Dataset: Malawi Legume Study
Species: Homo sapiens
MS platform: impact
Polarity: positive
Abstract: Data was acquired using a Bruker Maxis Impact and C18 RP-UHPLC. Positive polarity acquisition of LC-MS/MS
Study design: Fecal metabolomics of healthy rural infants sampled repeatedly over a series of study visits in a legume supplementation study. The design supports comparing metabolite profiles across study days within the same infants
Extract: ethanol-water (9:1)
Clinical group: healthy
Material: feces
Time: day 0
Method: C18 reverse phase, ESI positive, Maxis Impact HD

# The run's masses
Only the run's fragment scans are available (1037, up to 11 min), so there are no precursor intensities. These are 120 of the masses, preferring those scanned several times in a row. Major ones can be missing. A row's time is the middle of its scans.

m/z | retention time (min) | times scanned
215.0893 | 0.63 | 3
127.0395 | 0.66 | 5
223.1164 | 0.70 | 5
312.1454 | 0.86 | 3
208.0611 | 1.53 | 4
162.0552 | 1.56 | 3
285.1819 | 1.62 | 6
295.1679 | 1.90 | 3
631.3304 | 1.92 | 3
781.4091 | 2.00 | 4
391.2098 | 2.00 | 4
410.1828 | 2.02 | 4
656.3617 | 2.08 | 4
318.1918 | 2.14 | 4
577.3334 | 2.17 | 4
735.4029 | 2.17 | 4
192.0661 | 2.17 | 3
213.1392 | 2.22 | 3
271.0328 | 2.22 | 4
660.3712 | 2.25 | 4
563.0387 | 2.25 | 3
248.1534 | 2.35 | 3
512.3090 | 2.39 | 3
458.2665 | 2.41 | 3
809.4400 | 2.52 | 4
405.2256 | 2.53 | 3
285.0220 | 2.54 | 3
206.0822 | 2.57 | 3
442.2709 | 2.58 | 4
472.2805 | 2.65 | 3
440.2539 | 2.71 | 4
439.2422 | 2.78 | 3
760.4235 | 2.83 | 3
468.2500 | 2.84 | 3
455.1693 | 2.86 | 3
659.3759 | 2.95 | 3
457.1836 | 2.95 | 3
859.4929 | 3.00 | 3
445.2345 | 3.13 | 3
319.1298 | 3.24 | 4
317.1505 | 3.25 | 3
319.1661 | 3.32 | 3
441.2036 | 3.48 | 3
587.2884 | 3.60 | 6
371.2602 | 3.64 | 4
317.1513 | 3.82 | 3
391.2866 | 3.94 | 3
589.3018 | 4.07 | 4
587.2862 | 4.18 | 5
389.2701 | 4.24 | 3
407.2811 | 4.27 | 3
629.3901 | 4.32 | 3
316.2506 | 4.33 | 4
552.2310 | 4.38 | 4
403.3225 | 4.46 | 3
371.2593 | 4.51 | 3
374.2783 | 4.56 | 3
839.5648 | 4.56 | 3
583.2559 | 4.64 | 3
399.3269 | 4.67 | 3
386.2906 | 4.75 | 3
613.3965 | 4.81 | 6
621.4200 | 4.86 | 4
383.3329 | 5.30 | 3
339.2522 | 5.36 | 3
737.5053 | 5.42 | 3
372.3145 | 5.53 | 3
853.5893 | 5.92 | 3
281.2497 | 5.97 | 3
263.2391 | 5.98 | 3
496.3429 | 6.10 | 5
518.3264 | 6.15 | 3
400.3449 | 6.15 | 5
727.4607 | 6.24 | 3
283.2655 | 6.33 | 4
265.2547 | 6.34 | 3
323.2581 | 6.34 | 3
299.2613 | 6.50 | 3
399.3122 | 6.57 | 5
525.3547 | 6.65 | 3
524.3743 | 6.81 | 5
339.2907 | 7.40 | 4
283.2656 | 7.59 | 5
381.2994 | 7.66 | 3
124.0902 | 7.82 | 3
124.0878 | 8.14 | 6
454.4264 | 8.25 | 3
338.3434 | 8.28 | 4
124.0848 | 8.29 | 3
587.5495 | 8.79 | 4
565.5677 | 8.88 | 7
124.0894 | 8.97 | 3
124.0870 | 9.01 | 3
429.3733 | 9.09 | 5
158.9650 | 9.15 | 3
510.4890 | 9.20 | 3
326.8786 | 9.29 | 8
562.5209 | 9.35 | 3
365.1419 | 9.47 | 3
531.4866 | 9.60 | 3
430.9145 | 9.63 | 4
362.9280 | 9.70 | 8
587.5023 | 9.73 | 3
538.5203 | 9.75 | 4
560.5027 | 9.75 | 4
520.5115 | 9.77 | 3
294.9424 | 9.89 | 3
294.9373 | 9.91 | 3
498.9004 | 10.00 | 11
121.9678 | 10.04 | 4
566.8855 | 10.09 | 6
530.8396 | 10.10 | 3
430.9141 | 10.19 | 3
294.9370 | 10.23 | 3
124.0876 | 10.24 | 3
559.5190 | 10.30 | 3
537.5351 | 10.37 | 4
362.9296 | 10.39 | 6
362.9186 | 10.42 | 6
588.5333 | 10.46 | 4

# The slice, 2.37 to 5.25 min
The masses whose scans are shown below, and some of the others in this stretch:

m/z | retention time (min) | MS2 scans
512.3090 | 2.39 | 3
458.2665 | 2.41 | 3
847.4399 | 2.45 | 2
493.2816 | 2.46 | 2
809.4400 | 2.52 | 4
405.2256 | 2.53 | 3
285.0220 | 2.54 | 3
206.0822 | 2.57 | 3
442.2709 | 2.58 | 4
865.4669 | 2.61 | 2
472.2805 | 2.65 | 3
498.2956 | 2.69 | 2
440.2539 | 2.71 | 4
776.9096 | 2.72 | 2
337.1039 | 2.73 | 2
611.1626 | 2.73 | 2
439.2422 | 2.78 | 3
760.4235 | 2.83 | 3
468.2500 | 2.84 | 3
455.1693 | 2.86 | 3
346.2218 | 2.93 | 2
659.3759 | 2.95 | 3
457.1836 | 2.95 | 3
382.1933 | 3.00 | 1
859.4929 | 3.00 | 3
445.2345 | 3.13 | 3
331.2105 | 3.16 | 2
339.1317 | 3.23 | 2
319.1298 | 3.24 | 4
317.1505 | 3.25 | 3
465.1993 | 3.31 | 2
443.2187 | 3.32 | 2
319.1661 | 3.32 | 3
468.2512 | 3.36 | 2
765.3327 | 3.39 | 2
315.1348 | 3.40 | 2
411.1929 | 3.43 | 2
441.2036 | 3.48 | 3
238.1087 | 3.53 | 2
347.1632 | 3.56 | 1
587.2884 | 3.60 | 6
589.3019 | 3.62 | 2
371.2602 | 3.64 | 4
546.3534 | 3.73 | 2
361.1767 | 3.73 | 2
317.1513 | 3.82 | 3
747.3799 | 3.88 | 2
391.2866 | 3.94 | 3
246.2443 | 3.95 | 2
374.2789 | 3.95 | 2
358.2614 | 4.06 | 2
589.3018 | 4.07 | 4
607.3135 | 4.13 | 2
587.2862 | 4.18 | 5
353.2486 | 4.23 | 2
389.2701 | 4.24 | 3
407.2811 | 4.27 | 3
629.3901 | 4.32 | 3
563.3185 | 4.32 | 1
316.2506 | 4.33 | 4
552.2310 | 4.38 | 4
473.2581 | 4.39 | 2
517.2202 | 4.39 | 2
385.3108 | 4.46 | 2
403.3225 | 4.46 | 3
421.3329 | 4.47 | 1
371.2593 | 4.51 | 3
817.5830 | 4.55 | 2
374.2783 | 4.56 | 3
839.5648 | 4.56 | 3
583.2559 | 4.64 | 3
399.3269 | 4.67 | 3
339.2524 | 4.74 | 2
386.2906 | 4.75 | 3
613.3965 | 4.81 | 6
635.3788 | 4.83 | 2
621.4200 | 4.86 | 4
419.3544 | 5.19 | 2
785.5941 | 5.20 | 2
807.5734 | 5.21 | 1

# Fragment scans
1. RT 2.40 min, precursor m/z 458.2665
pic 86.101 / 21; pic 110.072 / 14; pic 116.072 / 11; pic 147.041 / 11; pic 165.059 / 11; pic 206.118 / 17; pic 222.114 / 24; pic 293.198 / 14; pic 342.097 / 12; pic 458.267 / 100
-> The ion is C25H36N3O5+. This scan alone may not settle the call.

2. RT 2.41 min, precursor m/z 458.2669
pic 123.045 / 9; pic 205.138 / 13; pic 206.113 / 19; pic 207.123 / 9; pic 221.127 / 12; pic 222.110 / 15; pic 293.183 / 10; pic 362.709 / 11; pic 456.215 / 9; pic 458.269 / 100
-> Ion formula probably C25H36N3O5+. This scan alone may not settle the call.

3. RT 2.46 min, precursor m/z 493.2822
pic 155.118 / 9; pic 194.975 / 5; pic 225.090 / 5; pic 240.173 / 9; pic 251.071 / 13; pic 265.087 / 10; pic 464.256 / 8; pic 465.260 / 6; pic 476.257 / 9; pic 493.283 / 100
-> Tentatively O=C1C2c3cc(ccc3OC2c2ccc(O)cc2)C2CC(O)=NCCCN1CCCCNCCCN2 or a related isomer (C28H36N4O4, [M+H]+). This scan alone may not settle the call.
Peaks:
  155.118 C8H15N2O+
  251.071 C16H11O3+
  265.087 C17H13O3+
  464.256 C27H34N3O4+ (CH3N lost)
  476.257 C28H34N3O4+ (NH3 lost)
  493.283 C28H37N4O4+ (precursor)
Chance of each structure for C28H36N4O4 [M+H]+:
  O=C1C2c3cc(ccc3OC2c2ccc(O)cc2)C2CC(O)=NCCCN1CCCCNCCCN2, p=0.38
  O=C1CC2NCCCNCCCCN(CCCN1)C(=O)C1c3c(cccc32)OC1c1ccc(O)cc1, p=0.11
  O=C1CC2NCCCNCCCCN(CCCN1)C(=O)C=Cc1ccc(O)c(c1)Oc1ccc2cc1, p=0.05
  not listed, p=0.46

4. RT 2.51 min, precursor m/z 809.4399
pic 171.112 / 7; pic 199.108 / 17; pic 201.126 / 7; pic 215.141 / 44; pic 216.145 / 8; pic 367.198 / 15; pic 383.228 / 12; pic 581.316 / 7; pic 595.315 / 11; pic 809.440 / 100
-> Ion formula probably C37H61N8O12+.
Peaks:
  171.112 C8H15N2O2+
  199.108 C9H15N2O3+
  809.440 C37H61N8O12+ (precursor)

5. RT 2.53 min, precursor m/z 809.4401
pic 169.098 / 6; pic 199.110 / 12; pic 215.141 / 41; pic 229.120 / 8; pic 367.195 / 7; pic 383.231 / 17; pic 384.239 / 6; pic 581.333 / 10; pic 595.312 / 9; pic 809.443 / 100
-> Ion formula probably C37H61N8O12+.
Peaks:
  169.098 C8H13N2O2+
  215.141 C10H19N2O3+
  809.443 C37H61N8O12+ (precursor)

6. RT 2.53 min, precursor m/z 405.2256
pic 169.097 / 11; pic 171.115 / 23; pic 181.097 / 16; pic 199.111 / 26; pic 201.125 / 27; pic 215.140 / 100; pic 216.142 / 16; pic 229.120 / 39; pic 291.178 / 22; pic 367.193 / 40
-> Unknown.

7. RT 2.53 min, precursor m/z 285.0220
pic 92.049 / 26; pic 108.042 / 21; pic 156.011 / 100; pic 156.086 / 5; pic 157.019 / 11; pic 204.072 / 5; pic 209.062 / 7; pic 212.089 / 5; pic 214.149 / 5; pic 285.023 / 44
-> [M+H]+ of C10H9ClN4O2S; best candidate, uncertain: Sulfachloropyridazine, Nc1ccc(S(=O)(=O)Nc2ccc(Cl)nn2)cc1. This scan alone may not settle the call.
Peaks:
  92.049 C6H6N+
  156.011 C6H6NO2S+
  157.019 C4H5N4OS+
  285.023 C10H10ClN4O2S+ (precursor)
Chance of each structure for C10H9ClN4O2S [M+H]+:
  Sulfachloropyridazine, Nc1ccc(S(=O)(=O)Nc2ccc(Cl)nn2)cc1, p=0.54
  Sulfaclozine, Nc1ccc(S(=O)(=O)Nc2cncc(Cl)n2)cc1, p=0.33
  sulfachlorpyrazine, Nc1ccc(S(=O)(=O)Nc2cnc(Cl)cn2)cc1, p=0.03
  not listed, p=0.10

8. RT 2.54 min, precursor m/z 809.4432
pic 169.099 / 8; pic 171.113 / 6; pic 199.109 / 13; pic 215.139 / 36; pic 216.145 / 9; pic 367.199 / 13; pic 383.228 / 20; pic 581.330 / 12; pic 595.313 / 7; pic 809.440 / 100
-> Ion formula probably C37H61N8O12+.
Peaks:
  171.113 C8H15N2O2+
  199.109 C9H15N2O3+
  215.139 C10H19N2O3+
  809.440 C37H61N8O12+ (precursor)

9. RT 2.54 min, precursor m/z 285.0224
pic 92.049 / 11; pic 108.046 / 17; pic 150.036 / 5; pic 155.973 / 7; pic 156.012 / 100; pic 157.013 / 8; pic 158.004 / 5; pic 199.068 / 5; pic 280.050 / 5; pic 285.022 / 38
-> [M+H]+ of C10H9ClN4O2S; best candidate, uncertain: Sulfachloropyridazine, Nc1ccc(S(=O)(=O)Nc2ccc(Cl)nn2)cc1. Class: Benzene and substituted derivatives. This scan alone may not settle the call.
Peaks:
  92.049 C6H6N+
  108.046 C6H6NO+
  156.012 C6H6NO2S+
  285.022 C10H10ClN4O2S+ (precursor)
Chance of each structure for C10H9ClN4O2S [M+H]+:
  Sulfachloropyridazine, Nc1ccc(S(=O)(=O)Nc2ccc(Cl)nn2)cc1, p=0.52
  Sulfaclozine, Nc1ccc(S(=O)(=O)Nc2cncc(Cl)n2)cc1, p=0.25
  not listed, p=0.23

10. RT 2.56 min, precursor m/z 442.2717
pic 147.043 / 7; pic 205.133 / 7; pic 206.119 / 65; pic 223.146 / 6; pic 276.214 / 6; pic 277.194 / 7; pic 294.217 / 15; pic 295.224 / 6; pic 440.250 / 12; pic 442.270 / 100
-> Ion C25H36N3O4+, likely [M+H]+ of C25H35N3O4; structure open. Class: Phenols.
Peaks:
  147.043 C9H7O2+
  205.133 C12H17N2O+
  206.119 C12H16NO2+
  223.146 C12H19N2O2+
  277.194 C21H25+
  294.217 C16H28N3O2+
  442.270 C25H36N3O4+ (precursor)
Chance of each structure for C25H35N3O4 [M+H]+:
  NCCCCN(CCCNC(=O)CCc1ccc(O)cc1)C(=O)CCc1ccc(O)cc1 (in silico), p=0.11
  O=C(CCc1ccc(O)cc1)NCCCCNCCCNC(=O)CCc1ccc(O)cc1 (in silico), p=0.05
  not listed, p=0.84

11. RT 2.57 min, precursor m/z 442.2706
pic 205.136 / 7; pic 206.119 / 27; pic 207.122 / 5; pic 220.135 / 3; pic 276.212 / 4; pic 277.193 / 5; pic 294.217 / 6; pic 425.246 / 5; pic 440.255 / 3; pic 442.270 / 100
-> Ion C25H36N3O4+, likely [M+H]+ of C25H35N3O4; structure open.

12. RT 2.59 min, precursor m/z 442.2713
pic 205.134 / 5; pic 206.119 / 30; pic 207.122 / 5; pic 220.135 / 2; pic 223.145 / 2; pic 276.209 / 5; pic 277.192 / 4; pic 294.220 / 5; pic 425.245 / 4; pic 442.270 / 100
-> Ion C25H36N3O4+, likely [M+H]+ of C25H35N3O4; structure open. Class: Phenols.
Peaks:
  205.134 C12H17N2O+
  206.119 C12H16NO2+
  220.135 C13H18NO2+
  223.145 C12H19N2O2+
  277.192 C16H25N2O2+
  425.245 C25H33N2O4+ (NH3 lost)
  442.270 C25H36N3O4+ (precursor)
Chance of each structure for C25H35N3O4 [M+H]+:
  NCCCCN(CCCNC(=O)CCc1ccc(O)cc1)C(=O)CCc1ccc(O)cc1 (in silico), p=0.11
  O=C(CCc1ccc(O)cc1)NCCCCNCCCNC(=O)CCc1ccc(O)cc1 (in silico), p=0.05
  not listed, p=0.84

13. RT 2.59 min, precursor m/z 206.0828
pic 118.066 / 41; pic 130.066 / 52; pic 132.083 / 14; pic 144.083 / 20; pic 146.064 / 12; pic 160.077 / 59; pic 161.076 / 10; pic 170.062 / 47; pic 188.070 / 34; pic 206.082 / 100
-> Likely Indolelactic acid, O=C(O)C(O)Cc1c[nH]c2ccccc12 (C11H11NO3, [M+H]+). Class: Indoles and derivatives.
Peaks:
  118.066 C8H8N+ (C3H4O3 lost)
  130.066 C9H8N+ indolylmethyl (quinolinium)
  160.077 C10H10NO+ (CH2O2 lost)
  188.070 C11H10NO2+ (H2O lost)
  206.082 C11H12NO3+ (precursor)
Chance of each structure for C11H11NO3 [M+H]+:
  Indolelactic acid, O=C(O)C(O)Cc1c[nH]c2ccccc12, p=0.87
  not listed, p=0.13

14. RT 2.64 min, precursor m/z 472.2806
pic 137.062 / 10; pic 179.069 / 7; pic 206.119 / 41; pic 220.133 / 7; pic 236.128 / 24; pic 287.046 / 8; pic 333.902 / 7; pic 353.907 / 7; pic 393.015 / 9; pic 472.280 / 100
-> The ion is C26H38N3O5+. This scan alone may not settle the call.

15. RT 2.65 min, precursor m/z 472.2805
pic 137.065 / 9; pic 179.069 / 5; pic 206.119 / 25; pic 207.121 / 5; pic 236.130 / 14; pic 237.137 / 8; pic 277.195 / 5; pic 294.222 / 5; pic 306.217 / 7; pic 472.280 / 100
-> Ion C26H38N3O5+, likely [M+H]+ of C26H37N3O5; structure open. Class: Phenols. This scan alone may not settle the call.
Peaks:
  206.119 C12H16NO2+
  237.137 C16H17N2+
  277.195 C21H25+
  294.222 C21H28N+
  306.217 C17H28N3O2+
  472.280 C26H38N3O5+ (precursor)

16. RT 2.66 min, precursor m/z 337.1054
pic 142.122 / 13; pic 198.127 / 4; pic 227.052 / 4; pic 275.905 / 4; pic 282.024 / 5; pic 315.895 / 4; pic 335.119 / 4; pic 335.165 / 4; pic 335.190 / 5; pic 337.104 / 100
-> The ion is C18H18NaO5+. This ion alone may not settle the call.

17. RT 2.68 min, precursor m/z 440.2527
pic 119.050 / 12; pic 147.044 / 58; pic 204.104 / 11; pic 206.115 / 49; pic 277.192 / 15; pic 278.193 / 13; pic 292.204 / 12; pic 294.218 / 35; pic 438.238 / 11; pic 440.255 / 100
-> Ion C25H34N3O4+, likely [M+H]+ of C25H33N3O4; structure open.
Peaks:
  119.050 C8H7O+
  147.044 C9H7O2+
  206.115 C7H16N3O4+
  277.192 C16H25N2O2+
  278.193 C20H24N+
  294.218 C16H28N3O2+
  440.255 C25H34N3O4+ (precursor)
Chance of each structure for C25H33N3O4 [M+H]+:
  O=C(C=Cc1ccc(O)cc1)NCCCCNCCCNC(=O)CCc1ccc(O)cc1 (in silico), p=0.13
  O=C(C=Cc1ccc(O)cc1)NCCCNCCCCNC(=O)CCc1ccc(O)cc1 (in silico), p=0.04
  not listed, p=0.83

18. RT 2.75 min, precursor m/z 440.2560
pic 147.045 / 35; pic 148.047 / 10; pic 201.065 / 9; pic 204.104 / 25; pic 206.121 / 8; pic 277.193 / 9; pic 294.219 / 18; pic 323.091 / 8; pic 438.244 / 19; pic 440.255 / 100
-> Ion C25H34N3O4+, likely [M+H]+ of C25H33N3O4; structure open.
Peaks:
  147.045 C9H7O2+
  201.065 C11H9N2O2+
  294.219 C16H28N3O2+
  440.255 C25H34N3O4+ (precursor)

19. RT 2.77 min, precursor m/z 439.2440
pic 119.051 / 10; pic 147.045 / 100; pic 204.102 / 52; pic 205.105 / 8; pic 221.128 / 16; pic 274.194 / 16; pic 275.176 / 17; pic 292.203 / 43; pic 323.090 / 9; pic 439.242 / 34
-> Ion formula probably C25H32N3O4+. What was isolated is the M+1 isotope of that ion.

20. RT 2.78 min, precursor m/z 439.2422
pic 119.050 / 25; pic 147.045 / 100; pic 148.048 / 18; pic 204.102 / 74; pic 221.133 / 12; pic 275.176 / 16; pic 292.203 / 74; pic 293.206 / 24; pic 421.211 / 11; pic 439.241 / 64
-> [M+H]+ of C25H31N3O4; probably Dicoumaroyl Spermidine, O=C(C=Cc1ccc(O)cc1)NCCCCNCCCNC(=O)C=Cc1ccc(O)cc1 or a near isomer. What was isolated is the M+1 isotope of that ion.

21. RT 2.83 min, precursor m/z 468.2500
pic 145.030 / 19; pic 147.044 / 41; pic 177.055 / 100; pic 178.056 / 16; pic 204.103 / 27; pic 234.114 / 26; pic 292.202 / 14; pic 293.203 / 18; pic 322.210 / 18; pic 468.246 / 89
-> Ion C26H34N3O5+, likely [M+H]+ of C26H33N3O5; structure open.
Peaks:
  145.030 C9H5O2+
  147.044 C9H7O2+
  177.055 C10H9O3+
  204.103 C12H14NO2+
  234.114 C13H16NO3+
  292.202 C16H26N3O2+
  293.203 C20H25N2+
  468.246 C26H34N3O5+ (precursor)
Chance of each structure for C26H33N3O5 [M+H]+:
  COc1cc(C=CC(=O)NCCCCNCCCNC(=O)C=Cc2ccc(O)cc2)ccc1O, p=0.24
  COc1cc(C=CC(=O)N(CCCCN)CCCNC(=O)C=Cc2ccc(O)cc2)ccc1O, p=0.12
  COc1cc(C=CC(=O)NCCCNCCCCNC(=O)C=Cc2ccc(O)cc2)ccc1O, p=0.11
  COc1cc(C=CC(=O)N(CCCN)CCCCNC(=O)C=Cc2ccc(O)cc2)ccc1O, p=0.08
  COc1cc(C=CC(=O)NCCCCN(CCCN)C(=O)C=Cc2ccc(O)cc2)ccc1O, p=0.07
  not listed, p=0.38

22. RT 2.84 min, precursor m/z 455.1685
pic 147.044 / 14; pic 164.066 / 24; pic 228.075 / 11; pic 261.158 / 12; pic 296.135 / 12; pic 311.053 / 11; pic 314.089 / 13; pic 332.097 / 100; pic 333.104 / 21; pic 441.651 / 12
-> Unknown.

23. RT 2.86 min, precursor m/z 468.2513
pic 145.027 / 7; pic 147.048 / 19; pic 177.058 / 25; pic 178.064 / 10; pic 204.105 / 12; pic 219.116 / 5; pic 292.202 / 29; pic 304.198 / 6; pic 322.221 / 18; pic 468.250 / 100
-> Ion C26H34N3O5+, likely [M+H]+ of C26H33N3O5; structure open.

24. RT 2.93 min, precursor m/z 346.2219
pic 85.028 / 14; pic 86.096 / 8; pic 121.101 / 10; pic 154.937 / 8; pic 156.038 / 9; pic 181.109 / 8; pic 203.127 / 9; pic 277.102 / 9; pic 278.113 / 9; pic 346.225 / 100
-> The ion is C17H32NO6+. This scan alone may not settle the call.

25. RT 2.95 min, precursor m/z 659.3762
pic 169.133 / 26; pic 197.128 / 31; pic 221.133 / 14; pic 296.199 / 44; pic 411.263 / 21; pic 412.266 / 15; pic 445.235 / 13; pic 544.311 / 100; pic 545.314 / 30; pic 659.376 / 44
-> Not annotated.

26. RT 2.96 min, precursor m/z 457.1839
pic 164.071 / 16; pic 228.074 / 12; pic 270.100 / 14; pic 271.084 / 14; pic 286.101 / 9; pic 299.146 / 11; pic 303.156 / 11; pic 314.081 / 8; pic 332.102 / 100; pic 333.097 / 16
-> Unassigned.

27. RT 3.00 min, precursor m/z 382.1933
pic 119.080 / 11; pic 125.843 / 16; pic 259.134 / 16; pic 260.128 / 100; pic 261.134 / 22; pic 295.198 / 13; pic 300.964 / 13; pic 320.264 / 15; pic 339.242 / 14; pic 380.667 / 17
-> Small ions: 119.080 C4H11N2O2+.

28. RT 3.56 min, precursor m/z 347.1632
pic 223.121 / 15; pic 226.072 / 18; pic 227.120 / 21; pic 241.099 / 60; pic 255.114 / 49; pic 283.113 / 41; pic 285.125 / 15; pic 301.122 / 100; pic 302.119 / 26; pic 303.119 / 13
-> Ion formula probably C18H23N2O5+. This scan alone may not settle the call. Some main peaks are unassigned, so the spectrum may be mixed.

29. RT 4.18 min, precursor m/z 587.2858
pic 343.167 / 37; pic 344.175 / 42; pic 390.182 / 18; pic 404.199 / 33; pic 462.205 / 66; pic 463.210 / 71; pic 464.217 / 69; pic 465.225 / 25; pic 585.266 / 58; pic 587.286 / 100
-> Ion C33H39N4O6+, likely [M+H]+ of C33H38N4O6; structure open. Class: Tetrapyrroles and derivatives.
Peaks:
  344.175 C22H22N3O+
  390.182 C23H24N3O3+
  463.210 C28H31O6+
  464.217 C26H30N3O5+
  587.286 C33H39N4O6+ (precursor)

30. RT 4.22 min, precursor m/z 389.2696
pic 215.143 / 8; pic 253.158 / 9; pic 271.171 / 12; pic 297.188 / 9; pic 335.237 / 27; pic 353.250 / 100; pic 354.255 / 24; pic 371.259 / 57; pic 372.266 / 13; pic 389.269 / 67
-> The ion is C24H37O4+. Class: Steroids and steroid derivatives.
Peaks:
  215.143 C15H19O+
  271.171 C18H23O2+
  335.237 C24H31O+ (3 H2O lost)
  353.250 C24H33O2+ (2 H2O lost)
  371.259 C24H35O3+ (H2O lost)
  389.269 C24H37O4+ (precursor)

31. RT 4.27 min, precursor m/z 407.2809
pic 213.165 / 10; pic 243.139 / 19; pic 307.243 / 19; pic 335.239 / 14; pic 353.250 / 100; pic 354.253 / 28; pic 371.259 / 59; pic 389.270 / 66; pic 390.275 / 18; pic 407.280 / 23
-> Tentative: 3-alpha-7-beta-12-keto (C24H38O5, [M+H]+), C12CC(O)CCC1(C)C1CC(=O)C3(C)C(C(C)CCC(=O)O)CCC3C1C(O)C2, or a close isomer. Belongs to Steroids and steroid derivatives.
Peaks:
  213.165 C16H21+
  307.243 C23H31+
  335.239 C24H31O+
  353.250 C24H33O2+ (3 H2O lost)
  371.259 C24H35O3+ (2 H2O lost)
  389.270 C24H37O4+ (H2O lost)
  407.280 C24H39O5+ (precursor)

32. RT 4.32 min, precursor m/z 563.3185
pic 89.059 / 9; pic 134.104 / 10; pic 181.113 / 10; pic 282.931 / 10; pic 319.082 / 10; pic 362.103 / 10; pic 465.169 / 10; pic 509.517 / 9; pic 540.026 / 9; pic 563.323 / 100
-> The ion is C29H48NaO9+. This ion alone may not settle the call.

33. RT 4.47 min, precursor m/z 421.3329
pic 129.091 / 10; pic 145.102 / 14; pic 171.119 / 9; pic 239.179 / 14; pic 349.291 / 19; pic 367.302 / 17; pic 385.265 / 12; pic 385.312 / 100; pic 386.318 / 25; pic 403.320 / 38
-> The ion is C26H45O4+.
Peaks:
  129.091 C7H13O2+
  145.102 C11H13+
  349.291 C26H37+
  367.302 C26H39O+ (3 H2O lost)
  385.312 C26H41O2+ (2 H2O lost)
  403.320 C26H43O3+ (H2O lost)

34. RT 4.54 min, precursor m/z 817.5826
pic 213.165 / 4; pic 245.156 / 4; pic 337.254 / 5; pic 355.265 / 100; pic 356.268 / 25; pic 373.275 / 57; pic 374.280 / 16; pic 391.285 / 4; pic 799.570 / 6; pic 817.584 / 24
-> The ion is C48H81O10+.
Peaks:
  337.254 C24H33O+
  355.265 C24H35O2+
  373.275 C24H37O3+
  391.285 C24H39O4+
  799.570 C48H79O9+ (H2O lost)
  817.584 C48H81O10+ (precursor)

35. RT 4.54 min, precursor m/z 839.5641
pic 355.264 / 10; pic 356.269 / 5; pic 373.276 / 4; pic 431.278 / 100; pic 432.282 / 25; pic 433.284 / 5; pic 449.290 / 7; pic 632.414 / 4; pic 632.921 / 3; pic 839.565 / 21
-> The ion is C48H80NaO10+. Class: Steroids and steroid derivatives.
Peaks:
  355.264 C24H35O2+
  373.276 C24H37O3+
  839.565 C48H80NaO10+ (precursor)

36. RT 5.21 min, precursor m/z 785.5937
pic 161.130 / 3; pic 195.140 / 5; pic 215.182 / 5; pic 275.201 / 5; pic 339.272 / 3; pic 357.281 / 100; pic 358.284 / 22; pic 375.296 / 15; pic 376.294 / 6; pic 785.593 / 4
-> The ion is C48H81O8+. Class: Steroids and steroid derivatives.
Peaks:
  275.201 C18H27O2+
  357.281 C24H37O2+
  785.593 C48H81O8+ (precursor)

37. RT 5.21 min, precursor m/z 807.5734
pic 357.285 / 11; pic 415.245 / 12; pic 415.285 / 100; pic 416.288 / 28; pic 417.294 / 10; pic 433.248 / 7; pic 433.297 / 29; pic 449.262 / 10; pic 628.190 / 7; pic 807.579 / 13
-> The ion is C48H80NaO8+.
Peaks:
  433.297 C26H41O5+
  807.579 C48H80NaO8+ (precursor)

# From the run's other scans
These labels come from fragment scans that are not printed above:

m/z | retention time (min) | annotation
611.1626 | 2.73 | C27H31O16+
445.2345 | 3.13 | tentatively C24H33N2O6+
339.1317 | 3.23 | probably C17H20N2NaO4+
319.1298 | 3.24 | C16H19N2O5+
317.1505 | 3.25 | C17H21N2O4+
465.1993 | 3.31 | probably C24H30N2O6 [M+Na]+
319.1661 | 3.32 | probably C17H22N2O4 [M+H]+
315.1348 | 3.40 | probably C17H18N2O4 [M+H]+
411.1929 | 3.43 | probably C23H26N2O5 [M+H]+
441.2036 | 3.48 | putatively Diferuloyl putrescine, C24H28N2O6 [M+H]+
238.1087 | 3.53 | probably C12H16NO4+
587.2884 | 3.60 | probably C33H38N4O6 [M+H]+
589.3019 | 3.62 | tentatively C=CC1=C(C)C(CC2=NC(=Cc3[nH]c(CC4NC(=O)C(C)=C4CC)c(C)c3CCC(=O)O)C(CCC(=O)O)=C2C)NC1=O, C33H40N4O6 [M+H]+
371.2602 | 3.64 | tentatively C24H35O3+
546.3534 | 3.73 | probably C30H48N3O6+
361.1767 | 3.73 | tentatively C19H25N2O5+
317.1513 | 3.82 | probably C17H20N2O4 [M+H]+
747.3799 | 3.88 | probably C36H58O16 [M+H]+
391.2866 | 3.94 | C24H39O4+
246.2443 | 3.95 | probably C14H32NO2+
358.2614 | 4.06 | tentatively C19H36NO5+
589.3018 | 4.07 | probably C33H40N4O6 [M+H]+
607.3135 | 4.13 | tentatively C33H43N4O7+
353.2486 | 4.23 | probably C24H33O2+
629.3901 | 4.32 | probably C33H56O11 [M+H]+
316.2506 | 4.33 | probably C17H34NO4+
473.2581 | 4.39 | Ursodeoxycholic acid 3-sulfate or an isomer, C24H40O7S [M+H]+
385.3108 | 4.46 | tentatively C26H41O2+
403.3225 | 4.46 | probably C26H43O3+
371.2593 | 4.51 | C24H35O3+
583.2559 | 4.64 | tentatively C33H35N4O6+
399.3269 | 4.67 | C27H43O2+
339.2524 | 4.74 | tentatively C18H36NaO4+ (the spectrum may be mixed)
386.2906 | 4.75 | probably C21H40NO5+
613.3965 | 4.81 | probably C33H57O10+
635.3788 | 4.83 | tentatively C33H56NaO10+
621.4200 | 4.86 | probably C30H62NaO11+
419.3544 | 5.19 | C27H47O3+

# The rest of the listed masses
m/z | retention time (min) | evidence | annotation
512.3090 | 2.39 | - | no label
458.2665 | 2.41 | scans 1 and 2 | probably C25H36N3O5+
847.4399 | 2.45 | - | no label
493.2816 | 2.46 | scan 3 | tentatively O=C1C2c3cc(ccc3OC2c2ccc(O)cc2)C2CC(O)=NCCCN1CCCCNCCCN2 or an isomer, C28H36N4O4 [M+H]+
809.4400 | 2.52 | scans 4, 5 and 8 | tentatively C37H61N8O12+
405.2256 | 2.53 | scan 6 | no label
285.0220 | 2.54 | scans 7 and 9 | tentatively Sulfachloropyridazine, C10H9ClN4O2S [M+H]+, often an added standard
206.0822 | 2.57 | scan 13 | likely Indolelactic acid, C11H11NO3 [M+H]+
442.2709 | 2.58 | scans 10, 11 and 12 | probably C25H35N3O4 [M+H]+
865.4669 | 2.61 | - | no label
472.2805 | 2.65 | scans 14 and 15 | probably C26H37N3O5 [M+H]+
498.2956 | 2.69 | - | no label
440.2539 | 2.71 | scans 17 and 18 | probably C25H33N3O4 [M+H]+
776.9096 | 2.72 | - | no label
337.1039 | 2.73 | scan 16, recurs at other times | probably C18H18NaO5+ (perhaps background, or a peak's tail)
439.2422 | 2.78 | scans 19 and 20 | perhaps an isotope peak of C25H32N3O4+
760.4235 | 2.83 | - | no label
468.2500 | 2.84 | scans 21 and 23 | probably C26H33N3O5 [M+H]+
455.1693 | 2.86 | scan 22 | no label
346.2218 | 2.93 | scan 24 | probably C17H32NO6+
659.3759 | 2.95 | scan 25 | no label
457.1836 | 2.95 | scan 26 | no label
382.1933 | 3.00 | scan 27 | no label
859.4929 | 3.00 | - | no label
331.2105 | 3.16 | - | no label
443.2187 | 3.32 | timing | probably [M+H]+ of the molecule that gives 465.1993 (C24H30N2O6)
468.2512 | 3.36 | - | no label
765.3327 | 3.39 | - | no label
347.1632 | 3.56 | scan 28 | tentatively C18H23N2O5+ (the spectrum may be mixed)
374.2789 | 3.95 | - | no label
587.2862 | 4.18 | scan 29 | probably C33H38N4O6 [M+H]+
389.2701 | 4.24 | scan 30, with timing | probably [M+H-H2O]+ of the molecule that gives 407.2811 (tentatively 3-alpha-7-beta-12-keto or an isomer)
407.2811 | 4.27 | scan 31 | tentatively 3-alpha-7-beta-12-keto or an isomer, C24H38O5 [M+H]+
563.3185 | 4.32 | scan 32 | probably C29H48NaO9+
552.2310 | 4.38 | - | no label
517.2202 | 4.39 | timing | probably [M+2Na-H]+ of the molecule that gives 473.2581 (Ursodeoxycholic acid 3-sulfate or an isomer)
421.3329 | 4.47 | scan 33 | C26H45O4+
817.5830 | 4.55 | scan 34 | C48H81O10+
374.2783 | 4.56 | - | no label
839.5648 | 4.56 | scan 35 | C48H80NaO10+
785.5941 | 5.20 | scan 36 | C48H81O8+
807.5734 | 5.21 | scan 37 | C48H80NaO8+

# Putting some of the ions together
- At 3.31 min, 2 masses probably come from one molecule, C24H30N2O6: 465.1993 [M+Na]+ and 443.2187 [M+H]+.
- At 4.27 min, 2 masses probably come from one molecule, tentatively 3-alpha-7-beta-12-keto or an isomer (C24H38O5): 407.2811 [M+H]+ and 389.2701 [M+H-H2O]+.
- At 4.39 min, 2 masses probably come from one molecule, Ursodeoxycholic acid 3-sulfate or an isomer (C24H40O7S): 473.2581 [M+H]+ and 517.2202 [M+2Na-H]+.